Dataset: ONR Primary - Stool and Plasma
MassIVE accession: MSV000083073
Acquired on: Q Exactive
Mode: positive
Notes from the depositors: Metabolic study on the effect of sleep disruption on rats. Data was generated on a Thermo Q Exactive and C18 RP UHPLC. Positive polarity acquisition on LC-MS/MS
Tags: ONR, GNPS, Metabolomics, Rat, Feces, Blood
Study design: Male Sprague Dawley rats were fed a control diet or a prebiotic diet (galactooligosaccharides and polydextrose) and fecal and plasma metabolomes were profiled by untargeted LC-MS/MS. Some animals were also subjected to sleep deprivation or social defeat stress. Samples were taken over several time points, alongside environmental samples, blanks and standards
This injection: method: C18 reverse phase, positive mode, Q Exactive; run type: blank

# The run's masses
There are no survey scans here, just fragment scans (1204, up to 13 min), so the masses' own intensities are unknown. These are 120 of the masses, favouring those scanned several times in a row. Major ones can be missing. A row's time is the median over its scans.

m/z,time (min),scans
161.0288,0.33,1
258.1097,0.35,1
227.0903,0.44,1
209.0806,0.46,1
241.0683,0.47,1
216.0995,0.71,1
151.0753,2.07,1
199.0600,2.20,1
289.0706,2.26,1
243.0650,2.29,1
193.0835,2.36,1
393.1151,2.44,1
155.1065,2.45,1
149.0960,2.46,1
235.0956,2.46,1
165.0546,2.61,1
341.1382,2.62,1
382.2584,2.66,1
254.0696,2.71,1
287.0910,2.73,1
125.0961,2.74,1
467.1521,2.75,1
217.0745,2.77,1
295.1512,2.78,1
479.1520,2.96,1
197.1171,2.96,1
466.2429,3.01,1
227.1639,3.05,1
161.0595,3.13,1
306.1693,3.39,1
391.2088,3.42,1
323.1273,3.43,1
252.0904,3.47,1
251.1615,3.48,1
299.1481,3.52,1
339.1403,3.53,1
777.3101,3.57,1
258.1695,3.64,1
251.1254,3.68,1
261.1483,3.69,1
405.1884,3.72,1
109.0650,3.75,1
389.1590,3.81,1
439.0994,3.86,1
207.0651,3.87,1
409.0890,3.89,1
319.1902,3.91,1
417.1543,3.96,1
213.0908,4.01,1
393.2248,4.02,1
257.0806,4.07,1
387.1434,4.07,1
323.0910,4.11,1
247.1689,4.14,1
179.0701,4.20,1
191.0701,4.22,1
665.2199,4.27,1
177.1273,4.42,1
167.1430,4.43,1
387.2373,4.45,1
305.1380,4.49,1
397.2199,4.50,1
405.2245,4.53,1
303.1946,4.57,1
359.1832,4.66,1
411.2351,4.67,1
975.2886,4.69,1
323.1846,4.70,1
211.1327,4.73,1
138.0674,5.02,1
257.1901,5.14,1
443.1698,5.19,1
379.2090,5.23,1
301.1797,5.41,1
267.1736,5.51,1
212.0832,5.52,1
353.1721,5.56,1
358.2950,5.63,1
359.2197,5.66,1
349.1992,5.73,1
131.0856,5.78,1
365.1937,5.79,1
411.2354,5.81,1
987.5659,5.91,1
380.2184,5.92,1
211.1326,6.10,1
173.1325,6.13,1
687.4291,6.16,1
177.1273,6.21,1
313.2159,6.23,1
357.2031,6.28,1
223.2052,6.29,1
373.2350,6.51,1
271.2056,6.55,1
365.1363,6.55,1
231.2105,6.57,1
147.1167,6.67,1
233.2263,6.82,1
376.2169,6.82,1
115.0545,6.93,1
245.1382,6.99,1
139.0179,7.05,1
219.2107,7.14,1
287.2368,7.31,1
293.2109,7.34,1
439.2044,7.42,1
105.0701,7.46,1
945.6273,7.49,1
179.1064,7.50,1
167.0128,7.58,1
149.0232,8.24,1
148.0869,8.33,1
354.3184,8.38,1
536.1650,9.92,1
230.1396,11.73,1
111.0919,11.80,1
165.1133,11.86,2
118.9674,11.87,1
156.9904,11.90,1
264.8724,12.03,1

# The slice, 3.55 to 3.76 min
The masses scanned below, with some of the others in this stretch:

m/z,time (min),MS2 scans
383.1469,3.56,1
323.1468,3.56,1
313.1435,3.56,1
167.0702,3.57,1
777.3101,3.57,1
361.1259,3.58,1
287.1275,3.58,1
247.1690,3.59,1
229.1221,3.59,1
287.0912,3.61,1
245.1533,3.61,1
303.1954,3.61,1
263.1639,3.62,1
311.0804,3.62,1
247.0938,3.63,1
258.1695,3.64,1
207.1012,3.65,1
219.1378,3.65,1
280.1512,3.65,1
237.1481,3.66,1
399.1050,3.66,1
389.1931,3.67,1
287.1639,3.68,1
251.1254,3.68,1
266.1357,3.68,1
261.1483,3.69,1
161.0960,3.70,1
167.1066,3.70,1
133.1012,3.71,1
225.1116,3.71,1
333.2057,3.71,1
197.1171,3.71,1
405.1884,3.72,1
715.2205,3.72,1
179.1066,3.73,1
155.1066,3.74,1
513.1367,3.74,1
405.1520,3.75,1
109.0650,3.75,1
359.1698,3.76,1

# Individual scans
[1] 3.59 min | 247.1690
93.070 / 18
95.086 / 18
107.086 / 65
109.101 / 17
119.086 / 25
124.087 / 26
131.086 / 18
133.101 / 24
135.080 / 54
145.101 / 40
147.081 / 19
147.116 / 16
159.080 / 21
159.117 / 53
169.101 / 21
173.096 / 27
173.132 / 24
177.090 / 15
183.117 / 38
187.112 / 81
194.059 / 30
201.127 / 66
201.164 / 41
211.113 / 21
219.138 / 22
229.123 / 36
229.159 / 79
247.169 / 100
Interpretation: Composition C16H23O2+; not identified further. Estimated probability 1.00.
Fragment ions:
  93.070 = C7H9+
  95.086 = C7H11+
  107.086 = C8H11+
  109.101 = C8H13+
  119.086 = C9H11+
  131.086 = C10H11+
  133.101 = C10H13+
  135.080 = C9H11O+
  145.101 = C11H13+
  147.081 = C10H11O+
  147.116 = C11H15+
  159.080 = C11H11O+ (C5H12O lost)
  159.117 = C12H15+ (C4H8O2 lost)
  169.101 = C13H13+
  173.096 = C12H13O+ (C4H10O lost)
  173.132 = C13H17+ (C3H6O2 lost)
  183.117 = C14H15+
  187.112 = C13H15O+ (C3H8O lost)
  201.127 = C14H17O+ (C2H6O lost)
  201.164 = C15H21+ (CH2O2 lost)
  219.138 = C14H19O2+ (C2H4 lost)
  229.159 = C16H21O+ (H2O lost)
  247.169 = C16H23O2+ (precursor)

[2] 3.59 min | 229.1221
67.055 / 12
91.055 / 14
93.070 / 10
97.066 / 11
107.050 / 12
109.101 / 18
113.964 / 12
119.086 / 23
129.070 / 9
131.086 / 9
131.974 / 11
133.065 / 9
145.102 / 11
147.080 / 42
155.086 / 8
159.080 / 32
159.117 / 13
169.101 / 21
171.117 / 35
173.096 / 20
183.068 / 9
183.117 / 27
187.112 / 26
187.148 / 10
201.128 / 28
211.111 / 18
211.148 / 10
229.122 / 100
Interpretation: Composition C15H17O2+; not identified further. Estimated probability 1.00.
Fragment ions:
  67.055 = C5H7+
  91.055 = C7H7+
  93.070 = C7H9+
  97.066 = C6H9O+
  107.050 = C7H7O+
  109.101 = C8H13+
  119.086 = C9H11+
  129.070 = C10H9+
  131.086 = C10H11+ (C5H6O2 lost)
  133.065 = C9H9O+ (C6H8O lost)
  145.102 = C11H13+ (C4H4O2 lost)
  147.080 = C10H11O+ (C5H6O lost)
  155.086 = C12H11+ (C3H6O2 lost)
  159.080 = C11H11O+ (C4H6O lost)
  159.117 = C12H15+ (C3H2O2 lost)
  169.101 = C13H13+ (C2H4O2 lost)
  171.117 = C13H15+ (C2H2O2 lost)
  173.096 = C12H13O+ (C3H4O lost)
  183.117 = C14H15+ (CH2O2 lost)
  187.112 = C13H15O+ (C2H2O lost)
  201.128 = C14H17O+ (CO lost)
  229.122 = C15H17O2+ (precursor)

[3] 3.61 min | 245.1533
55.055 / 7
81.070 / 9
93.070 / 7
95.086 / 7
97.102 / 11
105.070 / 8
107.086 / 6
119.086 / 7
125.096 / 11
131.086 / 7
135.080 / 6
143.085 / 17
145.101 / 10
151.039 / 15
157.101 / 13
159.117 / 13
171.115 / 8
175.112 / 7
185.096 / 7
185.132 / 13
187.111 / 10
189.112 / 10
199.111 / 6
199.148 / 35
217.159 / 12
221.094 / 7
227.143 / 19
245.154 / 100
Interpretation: Composition C16H21O2+; not identified further. Estimated probability 1.00.
Fragment ions:
  55.055 = C4H7+
  81.070 = C6H9+
  93.070 = C7H9+
  95.086 = C7H11+
  97.102 = C7H13+
  105.070 = C8H9+
  107.086 = C8H11+
  119.086 = C9H11+
  125.096 = C8H13O+
  131.086 = C10H11+
  135.080 = C9H11O+
  143.085 = C11H11+
  145.101 = C11H13+
  157.101 = C12H13+ (C4H8O2 lost)
  159.117 = C12H15+ (C4H6O2 lost)
  175.112 = C12H15O+ (C4H6O lost)
  185.096 = C13H13O+ (C3H8O lost)
  185.132 = C14H17+ (C2H4O2 lost)
  199.148 = C15H19+ (CH2O2 lost)
  217.159 = C15H21O+ (CO lost)
  227.143 = C16H19O+ (H2O lost)
  245.154 = C16H21O2+ (precursor)
Possible structures (probability):
  Fenestrel, CCC1C(c2ccccc2)=CCC(C(=O)O)C1C as [M+H]+: 0.12
  C=C1CCCC2(C)CC3OC(=O)C4(CC4)C3CC12O as [M+H-H2O]+: 0.04
  something else: 0.84

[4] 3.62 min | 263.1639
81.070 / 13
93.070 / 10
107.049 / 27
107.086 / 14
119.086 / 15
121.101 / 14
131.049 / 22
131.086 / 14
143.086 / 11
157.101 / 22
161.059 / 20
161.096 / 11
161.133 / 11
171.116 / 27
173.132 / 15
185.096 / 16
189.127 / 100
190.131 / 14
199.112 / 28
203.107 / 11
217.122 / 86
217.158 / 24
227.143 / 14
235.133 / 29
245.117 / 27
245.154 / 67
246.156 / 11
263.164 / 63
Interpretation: Composition C16H23O3+; not identified further. Estimated probability 1.00.
Fragment ions:
  81.070 = C6H9+
  93.070 = C7H9+
  107.049 = C7H7O+
  107.086 = C8H11+
  119.086 = C9H11+
  121.101 = C9H13+
  131.049 = C9H7O+
  131.086 = C10H11+
  143.086 = C11H11+
  157.101 = C12H13+
  161.059 = C10H9O2+
  161.096 = C11H13O+
  161.133 = C12H17+
  171.116 = C13H15+ (C3H8O3 lost)
  173.132 = C13H17+ (C3H6O3 lost)
  185.096 = C13H13O+
  189.127 = C13H17O+ (C3H6O2 lost)
  199.112 = C14H15O+
  203.107 = C13H15O2+ (C3H8O lost)
  217.122 = C14H17O2+ (C2H6O lost)
  227.143 = C16H19O+ (2 H2O lost)
  235.133 = C14H19O3+ (C2H4 lost)
  245.154 = C16H21O2+ (H2O lost)
  263.164 = C16H23O3+ (precursor)

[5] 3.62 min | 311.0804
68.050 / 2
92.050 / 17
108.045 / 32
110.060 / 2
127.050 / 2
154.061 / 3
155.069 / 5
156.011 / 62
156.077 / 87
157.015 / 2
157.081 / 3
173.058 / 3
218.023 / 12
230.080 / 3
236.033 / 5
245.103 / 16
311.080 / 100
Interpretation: Putatively Sulfadimethoxine (C12H14N4O4S, [M+H]+): COc1cc(NS(=O)(=O)c2ccc(N)cc2)nc(OC)n1 Regioisomers cannot be ruled out by MS2. (Benzenoids > Benzene and substituted derivatives).
Fragment ions:
  92.050 = C6H6N+ (piece *c1ccc(N)cc1)
  108.045 = C6H6NO+
  110.060 = C6H8NO+
  127.050 = C5H7N2O2+
  154.061 = C6H8N3O2+ (piece *Nc1cc(OC)nc(OC)n1)
  156.011 = C6H6NO2S+ (piece *S(=O)(=O)c1ccc(N)cc1)
  156.077 = C6H10N3O2+ (piece *Nc1cc(OC)nc(OC)n1)
  218.023 = C6H8N3O4S+ (piece *S(=O)(=O)Nc1cc(OC)nc(OC)n1)
  245.103 = C12H13N4O2+ (H2O2S lost)
  311.080 = C12H15N4O4S+ (precursor)

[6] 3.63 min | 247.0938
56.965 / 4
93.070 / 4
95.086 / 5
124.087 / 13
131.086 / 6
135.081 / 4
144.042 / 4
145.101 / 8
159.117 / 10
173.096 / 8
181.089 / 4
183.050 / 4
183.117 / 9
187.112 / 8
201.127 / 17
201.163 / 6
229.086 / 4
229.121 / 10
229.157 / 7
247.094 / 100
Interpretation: Composition C12H16NaO4+; not identified further. Another ion of the same compound would help confirm this.

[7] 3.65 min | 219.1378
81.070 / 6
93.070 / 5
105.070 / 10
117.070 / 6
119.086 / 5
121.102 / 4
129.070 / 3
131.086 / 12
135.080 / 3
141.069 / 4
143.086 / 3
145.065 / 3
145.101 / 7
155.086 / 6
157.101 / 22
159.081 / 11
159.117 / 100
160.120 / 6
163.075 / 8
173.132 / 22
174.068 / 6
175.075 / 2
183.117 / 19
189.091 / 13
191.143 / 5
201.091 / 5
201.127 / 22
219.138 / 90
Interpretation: Composition C14H19O2+; not identified further. Estimated probability 1.00.
Fragment ions:
  81.070 = C6H9+
  93.070 = C7H9+
  105.070 = C8H9+
  117.070 = C9H9+
  119.086 = C9H11+
  121.102 = C9H13+ (C5H6O2 lost)
  131.086 = C10H11+ (C4H8O2 lost)
  145.101 = C11H13+ (C3H6O2 lost)
  155.086 = C12H11+
  157.101 = C12H13+ (C2H6O2 lost)
  159.081 = C11H11O+ (C3H8O lost)
  159.117 = C12H15+ (C2H4O2 lost)
  163.075 = C10H11O2+ (C4H8 lost)
  173.132 = C13H17+ (CH2O2 lost)
  183.117 = C14H15+ (2 H2O lost)
  189.091 = C12H13O2+ (C2H6 lost)
  191.143 = C13H19O+ (CO lost)
  201.127 = C14H17O+ (H2O lost)
  219.138 = C14H19O2+ (precursor)

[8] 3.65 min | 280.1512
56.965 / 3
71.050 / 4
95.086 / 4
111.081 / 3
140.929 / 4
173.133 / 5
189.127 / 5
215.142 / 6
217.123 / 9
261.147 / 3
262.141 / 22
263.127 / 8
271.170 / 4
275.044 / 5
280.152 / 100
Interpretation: Composition C13H23NNaO4+; not identified further. Another ion of the same compound would help confirm this.

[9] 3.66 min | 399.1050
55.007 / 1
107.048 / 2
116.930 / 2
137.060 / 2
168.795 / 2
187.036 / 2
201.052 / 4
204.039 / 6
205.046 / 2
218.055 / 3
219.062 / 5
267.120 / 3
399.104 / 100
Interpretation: Ion formula probably C19H20NaO8+. Estimated probability 0.75.
Fragment ions:
  137.060 = C8H9O2+
  187.036 = C9H8NaO3+
  201.052 = C10H10NaO3+
  204.039 = C9H9NaO4+•
  218.055 = C10H11NaO4+•
  219.062 = C10H12NaO4+
  399.104 = C19H20NaO8+ (precursor)

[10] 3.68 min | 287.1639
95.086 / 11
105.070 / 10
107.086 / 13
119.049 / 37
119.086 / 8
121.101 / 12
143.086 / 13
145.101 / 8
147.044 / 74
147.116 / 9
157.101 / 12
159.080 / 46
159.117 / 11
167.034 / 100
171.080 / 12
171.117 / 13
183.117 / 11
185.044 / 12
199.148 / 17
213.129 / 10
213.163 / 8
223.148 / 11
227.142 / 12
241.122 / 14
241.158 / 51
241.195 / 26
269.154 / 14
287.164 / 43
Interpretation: Composition C18H23O3+; not identified further. Estimated probability 0.98.
Fragment ions:
  95.086 = C7H11+
  105.070 = C8H9+
  107.086 = C8H11+
  119.049 = C8H7O+
  119.086 = C9H11+
  121.101 = C9H13+
  143.086 = C11H11+
  145.101 = C11H13+
  147.044 = C9H7O2+
  147.116 = C11H15+
  157.101 = C12H13+
  159.080 = C11H11O+
  159.117 = C12H15+
  171.117 = C13H15+
  183.117 = C14H15+
  199.148 = C15H19+ (C3H4O3 lost)
  213.129 = C15H17O+ (C3H6O2 lost)
  241.158 = C17H21O+ (CH2O2 lost)
  269.154 = C18H21O2+ (H2O lost)
  287.164 = C18H23O3+ (precursor)

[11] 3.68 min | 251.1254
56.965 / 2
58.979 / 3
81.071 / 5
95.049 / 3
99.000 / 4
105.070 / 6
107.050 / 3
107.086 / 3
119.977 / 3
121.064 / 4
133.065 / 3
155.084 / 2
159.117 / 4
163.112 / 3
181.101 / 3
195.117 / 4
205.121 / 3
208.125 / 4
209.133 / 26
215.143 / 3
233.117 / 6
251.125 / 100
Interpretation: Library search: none. No formula scored well. Mass differences fit H2O to 233.117, CH2O2 to 205.121. Small ions: 107.086 C8H11+, 95.049 C6H7O+, 81.071 C6H9+.

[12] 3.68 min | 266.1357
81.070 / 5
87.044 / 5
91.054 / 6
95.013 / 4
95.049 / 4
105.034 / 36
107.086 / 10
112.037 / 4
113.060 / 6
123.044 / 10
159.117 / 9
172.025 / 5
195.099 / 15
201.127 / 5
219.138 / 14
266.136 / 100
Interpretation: Ion formula probably C12H21NNaO4+. Another ion of the same compound would help confirm this. Estimated probability 0.79.
Fragment ions:
  81.070 = C6H9+
  87.044 = C4H7O2+
  91.054 = C7H7+
  95.013 = C5H3O2+
  95.049 = C6H7O+
  105.034 = C7H5O+
  107.086 = C8H11+
  112.037 = C3H7NNaO2+
  113.060 = C6H9O2+
  123.044 = C7H7O2+
  195.099 = C9H16NaO3+ (C3H5NO lost)
  266.136 = C12H21NNaO4+ (precursor)

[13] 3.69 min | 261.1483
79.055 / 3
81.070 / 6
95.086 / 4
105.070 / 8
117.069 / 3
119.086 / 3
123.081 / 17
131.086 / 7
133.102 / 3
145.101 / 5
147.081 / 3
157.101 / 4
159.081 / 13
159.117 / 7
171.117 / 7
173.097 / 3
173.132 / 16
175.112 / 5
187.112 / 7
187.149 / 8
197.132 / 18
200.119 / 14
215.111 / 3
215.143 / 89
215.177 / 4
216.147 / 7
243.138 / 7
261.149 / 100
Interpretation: Composition C16H21O3+; not identified further. Estimated probability 1.00.
Fragment ions:
  81.070 = C6H9+
  95.086 = C7H11+
  105.070 = C8H9+
  123.081 = C8H11O+
  131.086 = C10H11+
  145.101 = C11H13+
  157.101 = C12H13+
  159.081 = C11H11O+
  159.117 = C12H15+
  171.117 = C13H15+ (C3H6O3 lost)
  173.132 = C13H17+ (C3H4O3 lost)
  175.112 = C12H15O+ (C4H6O2 lost)
  187.112 = C13H15O+ (C3H6O2 lost)
  187.149 = C14H19+ (C2H2O3 lost)
  200.119 = C14H16O+•
  215.143 = C15H19O+ (CH2O2 lost)
  243.138 = C16H19O2+ (H2O lost)
  261.149 = C16H21O3+ (precursor)

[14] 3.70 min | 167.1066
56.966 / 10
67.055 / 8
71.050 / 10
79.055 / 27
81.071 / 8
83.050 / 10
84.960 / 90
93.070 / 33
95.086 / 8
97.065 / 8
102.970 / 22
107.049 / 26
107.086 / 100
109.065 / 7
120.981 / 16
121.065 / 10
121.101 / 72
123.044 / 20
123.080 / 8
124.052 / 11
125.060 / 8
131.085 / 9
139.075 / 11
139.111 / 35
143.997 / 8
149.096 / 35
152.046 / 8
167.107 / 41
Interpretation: Composition C10H15O2+; not identified further. Estimated probability 1.00.
Fragment ions:
  67.055 = C5H7+
  71.050 = C4H7O+ (C6H8O lost)
  79.055 = C6H7+ (C4H8O2 lost)
  81.071 = C6H9+ (C4H6O2 lost)
  83.050 = C5H7O+ (C5H8O lost)
  93.070 = C7H9+ (C3H6O2 lost)
  95.086 = C7H11+ (C3H4O2 lost)
  97.065 = C6H9O+ (C4H6O lost)
  107.049 = C7H7O+ (C3H8O lost)
  107.086 = C8H11+ (C2H4O2 lost)
  109.065 = C7H9O+ (C3H6O lost)
  121.065 = C8H9O+ (C2H6O lost)
  121.101 = C9H13+ (CH2O2 lost)
  123.044 = C7H7O2+ (C3H8 lost)
  123.080 = C8H11O+ (C2H4O lost)
  124.052 = C7H8O2+•
  125.060 = C7H9O2+ (C3H6 lost)
  131.085 = C10H11+ (2 H2O lost)
  139.075 = C8H11O2+ (C2H4 lost)
  139.111 = C9H15O+ (CO lost)
  149.096 = C10H13O+ (H2O lost)
  167.107 = C10H15O2+ (precursor)

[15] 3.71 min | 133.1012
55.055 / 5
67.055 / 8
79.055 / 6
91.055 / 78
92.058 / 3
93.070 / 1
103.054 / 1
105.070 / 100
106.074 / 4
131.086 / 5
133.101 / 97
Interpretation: Composition C10H13+; not identified further. Estimated probability 1.00.
Fragment ions:
  55.055 = C4H7+ (C6H6 lost)
  67.055 = C5H7+ (C5H6 lost)
  79.055 = C6H7+ (C4H6 lost)
  91.055 = C7H7+ (C3H6 lost)
  105.070 = C8H9+ (C2H4 lost)
  133.101 = C10H13+ (precursor)

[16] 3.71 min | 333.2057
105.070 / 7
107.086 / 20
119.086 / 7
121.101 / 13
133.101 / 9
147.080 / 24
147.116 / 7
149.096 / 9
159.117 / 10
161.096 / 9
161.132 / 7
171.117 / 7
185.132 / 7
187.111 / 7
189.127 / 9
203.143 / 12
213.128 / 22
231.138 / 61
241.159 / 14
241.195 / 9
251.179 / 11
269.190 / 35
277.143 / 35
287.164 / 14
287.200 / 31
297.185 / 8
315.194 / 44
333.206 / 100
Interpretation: C20H29O4+; most likely C20H28O4 as [M+H]+. No structure assigned. Estimated probability 0.94. Class: Prenol lipids.
Fragment ions:
  105.070 = C8H9+
  107.086 = C8H11+
  119.086 = C9H11+
  121.101 = C9H13+
  133.101 = C10H13+
  147.080 = C10H11O+
  147.116 = C11H15+
  149.096 = C10H13O+
  159.117 = C12H15+
  161.096 = C11H13O+
  161.132 = C12H17+
  171.117 = C13H15+
  185.132 = C14H17+
  203.143 = C14H19O+
  213.128 = C15H17O+
  231.138 = C15H19O2+
  241.159 = C17H21O+ (C3H8O3 lost)
  251.179 = C19H23+
  269.190 = C19H25O+ (CH2O2 + H2O lost)
  277.143 = C16H21O4+ (C4H8 lost)
  297.185 = C20H25O2+ (2 H2O lost)
  333.206 = C20H29O4+ (precursor)

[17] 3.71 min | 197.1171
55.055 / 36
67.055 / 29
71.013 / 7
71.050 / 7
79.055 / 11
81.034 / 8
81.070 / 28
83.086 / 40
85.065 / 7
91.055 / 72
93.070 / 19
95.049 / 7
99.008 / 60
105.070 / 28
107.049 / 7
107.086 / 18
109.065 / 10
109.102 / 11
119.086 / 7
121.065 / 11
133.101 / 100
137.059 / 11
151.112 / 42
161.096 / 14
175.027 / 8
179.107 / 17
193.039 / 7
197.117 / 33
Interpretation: Composition C11H17O3+; not identified further. Estimated probability 0.99.
Fragment ions:
  55.055 = C4H7+
  67.055 = C5H7+
  71.013 = C3H3O2+
  71.050 = C4H7O+
  79.055 = C6H7+
  81.034 = C5H5O+
  81.070 = C6H9+
  83.086 = C6H11+
  85.065 = C5H9O+
  91.055 = C7H7+
  93.070 = C7H9+
  95.049 = C6H7O+
  99.008 = C4H3O3+ (C7H14 lost)
  105.070 = C8H9+ (C3H8O3 lost)
  107.049 = C7H7O+ (C4H10O2 lost)
  107.086 = C8H11+ (C3H6O3 lost)
  109.065 = C7H9O+ (C4H8O2 lost)
  109.102 = C8H13+ (C3H4O3 lost)
  119.086 = C9H11+ (C2H6O3 lost)
  121.065 = C8H9O+ (C3H8O2 lost)
  133.101 = C10H13+ (CH2O2 + H2O lost)
  137.059 = C8H9O2+ (C3H8O lost)
  151.112 = C10H15O+ (CH2O2 lost)
  161.096 = C11H13O+ (2 H2O lost)
  179.107 = C11H15O2+ (H2O lost)
  197.117 = C11H17O3+ (precursor)

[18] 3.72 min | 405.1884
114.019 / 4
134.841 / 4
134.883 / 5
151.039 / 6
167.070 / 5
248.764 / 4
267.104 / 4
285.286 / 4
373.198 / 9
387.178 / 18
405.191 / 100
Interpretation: Ion formula probably C20H30NaO7+.

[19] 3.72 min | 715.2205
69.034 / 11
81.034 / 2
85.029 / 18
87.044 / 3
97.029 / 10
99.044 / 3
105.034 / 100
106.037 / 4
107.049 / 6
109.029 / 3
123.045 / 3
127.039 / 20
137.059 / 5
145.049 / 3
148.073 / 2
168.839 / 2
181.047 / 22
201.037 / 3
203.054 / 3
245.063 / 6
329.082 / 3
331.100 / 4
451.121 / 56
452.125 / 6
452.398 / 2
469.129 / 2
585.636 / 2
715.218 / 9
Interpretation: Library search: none. No formula scored well. Small ions: 127.039 C6H7O3+, 107.049 C7H7O+, 97.029 C5H5O2+, 85.029 C4H5O2+.

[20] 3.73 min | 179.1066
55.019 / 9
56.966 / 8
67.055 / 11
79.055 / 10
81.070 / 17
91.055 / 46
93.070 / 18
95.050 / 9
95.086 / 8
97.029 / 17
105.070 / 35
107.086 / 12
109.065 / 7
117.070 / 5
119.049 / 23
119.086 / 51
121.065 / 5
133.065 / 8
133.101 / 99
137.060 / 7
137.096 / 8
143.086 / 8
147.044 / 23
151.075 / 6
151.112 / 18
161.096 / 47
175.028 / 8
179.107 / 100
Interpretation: Composition C11H15O2+; not identified further. Estimated probability 1.00.
Fragment ions:
  55.019 = C3H3O+
  67.055 = C5H7+
  79.055 = C6H7+
  81.070 = C6H9+ (C5H6O2 lost)
  91.055 = C7H7+ (C4H8O2 lost)
  93.070 = C7H9+ (C4H6O2 lost)
  95.050 = C6H7O+ (C5H8O lost)
  95.086 = C7H11+ (C4H4O2 lost)
  97.029 = C5H5O2+ (C6H10 lost)
  105.070 = C8H9+ (C3H6O2 lost)
  107.086 = C8H11+ (C3H4O2 lost)
  109.065 = C7H9O+ (C4H6O lost)
  117.070 = C9H9+ (C2H6O2 lost)
  119.049 = C8H7O+ (C3H8O lost)
  119.086 = C9H11+ (C2H4O2 lost)
  121.065 = C8H9O+ (C3H6O lost)
  133.065 = C9H9O+ (C2H6O lost)
  133.101 = C10H13+ (CH2O2 lost)
  137.060 = C8H9O2+ (C3H6 lost)
  137.096 = C9H13O+ (C2H2O lost)
  143.086 = C11H11+ (2 H2O lost)
  151.075 = C9H11O2+ (C2H4 lost)
  151.112 = C10H15O+ (CO lost)
  161.096 = C11H13O+ (H2O lost)
  179.107 = C11H15O2+ (precursor)

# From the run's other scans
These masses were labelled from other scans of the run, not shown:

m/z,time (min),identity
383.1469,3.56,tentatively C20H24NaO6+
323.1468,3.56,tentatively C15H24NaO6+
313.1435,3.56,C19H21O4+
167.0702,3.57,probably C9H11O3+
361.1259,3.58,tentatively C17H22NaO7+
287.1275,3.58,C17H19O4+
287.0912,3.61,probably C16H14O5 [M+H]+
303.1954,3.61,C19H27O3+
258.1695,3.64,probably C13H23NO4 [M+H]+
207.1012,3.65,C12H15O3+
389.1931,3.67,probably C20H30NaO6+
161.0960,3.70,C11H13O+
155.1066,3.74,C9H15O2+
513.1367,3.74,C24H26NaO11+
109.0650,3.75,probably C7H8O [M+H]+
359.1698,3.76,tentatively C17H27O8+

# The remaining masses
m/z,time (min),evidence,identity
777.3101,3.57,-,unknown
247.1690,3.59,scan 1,C16H23O2+
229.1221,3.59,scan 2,C15H17O2+
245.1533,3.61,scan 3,C16H21O2+
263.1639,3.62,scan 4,C16H23O3+
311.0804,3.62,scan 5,"putatively Sulfadimethoxine, C12H14N4O4S [M+H]+, often an added standard"
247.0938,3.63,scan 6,probably C12H16NaO4+
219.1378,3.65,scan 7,C14H19O2+
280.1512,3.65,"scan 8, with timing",probably [M+Na]+ of the molecule that gives 258.1695 (C13H23NO4)
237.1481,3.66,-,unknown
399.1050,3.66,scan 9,tentatively C19H20NaO8+
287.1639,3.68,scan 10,C18H23O3+
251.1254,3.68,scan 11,unknown
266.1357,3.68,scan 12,tentatively C12H21NNaO4+
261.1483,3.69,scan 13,C16H21O3+
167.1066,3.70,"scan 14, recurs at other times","C10H15O2+ (perhaps background, or a peak's tail)"
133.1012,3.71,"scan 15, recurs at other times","C10H13+ (perhaps background, or a peak's tail)"
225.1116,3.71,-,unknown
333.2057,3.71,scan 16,probably C20H28O4 [M+H]+
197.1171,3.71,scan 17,C11H17O3+
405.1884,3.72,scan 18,tentatively C20H30NaO7+
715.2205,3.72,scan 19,unknown
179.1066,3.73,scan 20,C11H15O2+
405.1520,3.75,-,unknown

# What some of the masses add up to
- At 3.64 min, 2 masses probably come from one molecule, C13H23NO4: 258.1695 [M+H]+ and 280.1512 [M+Na]+.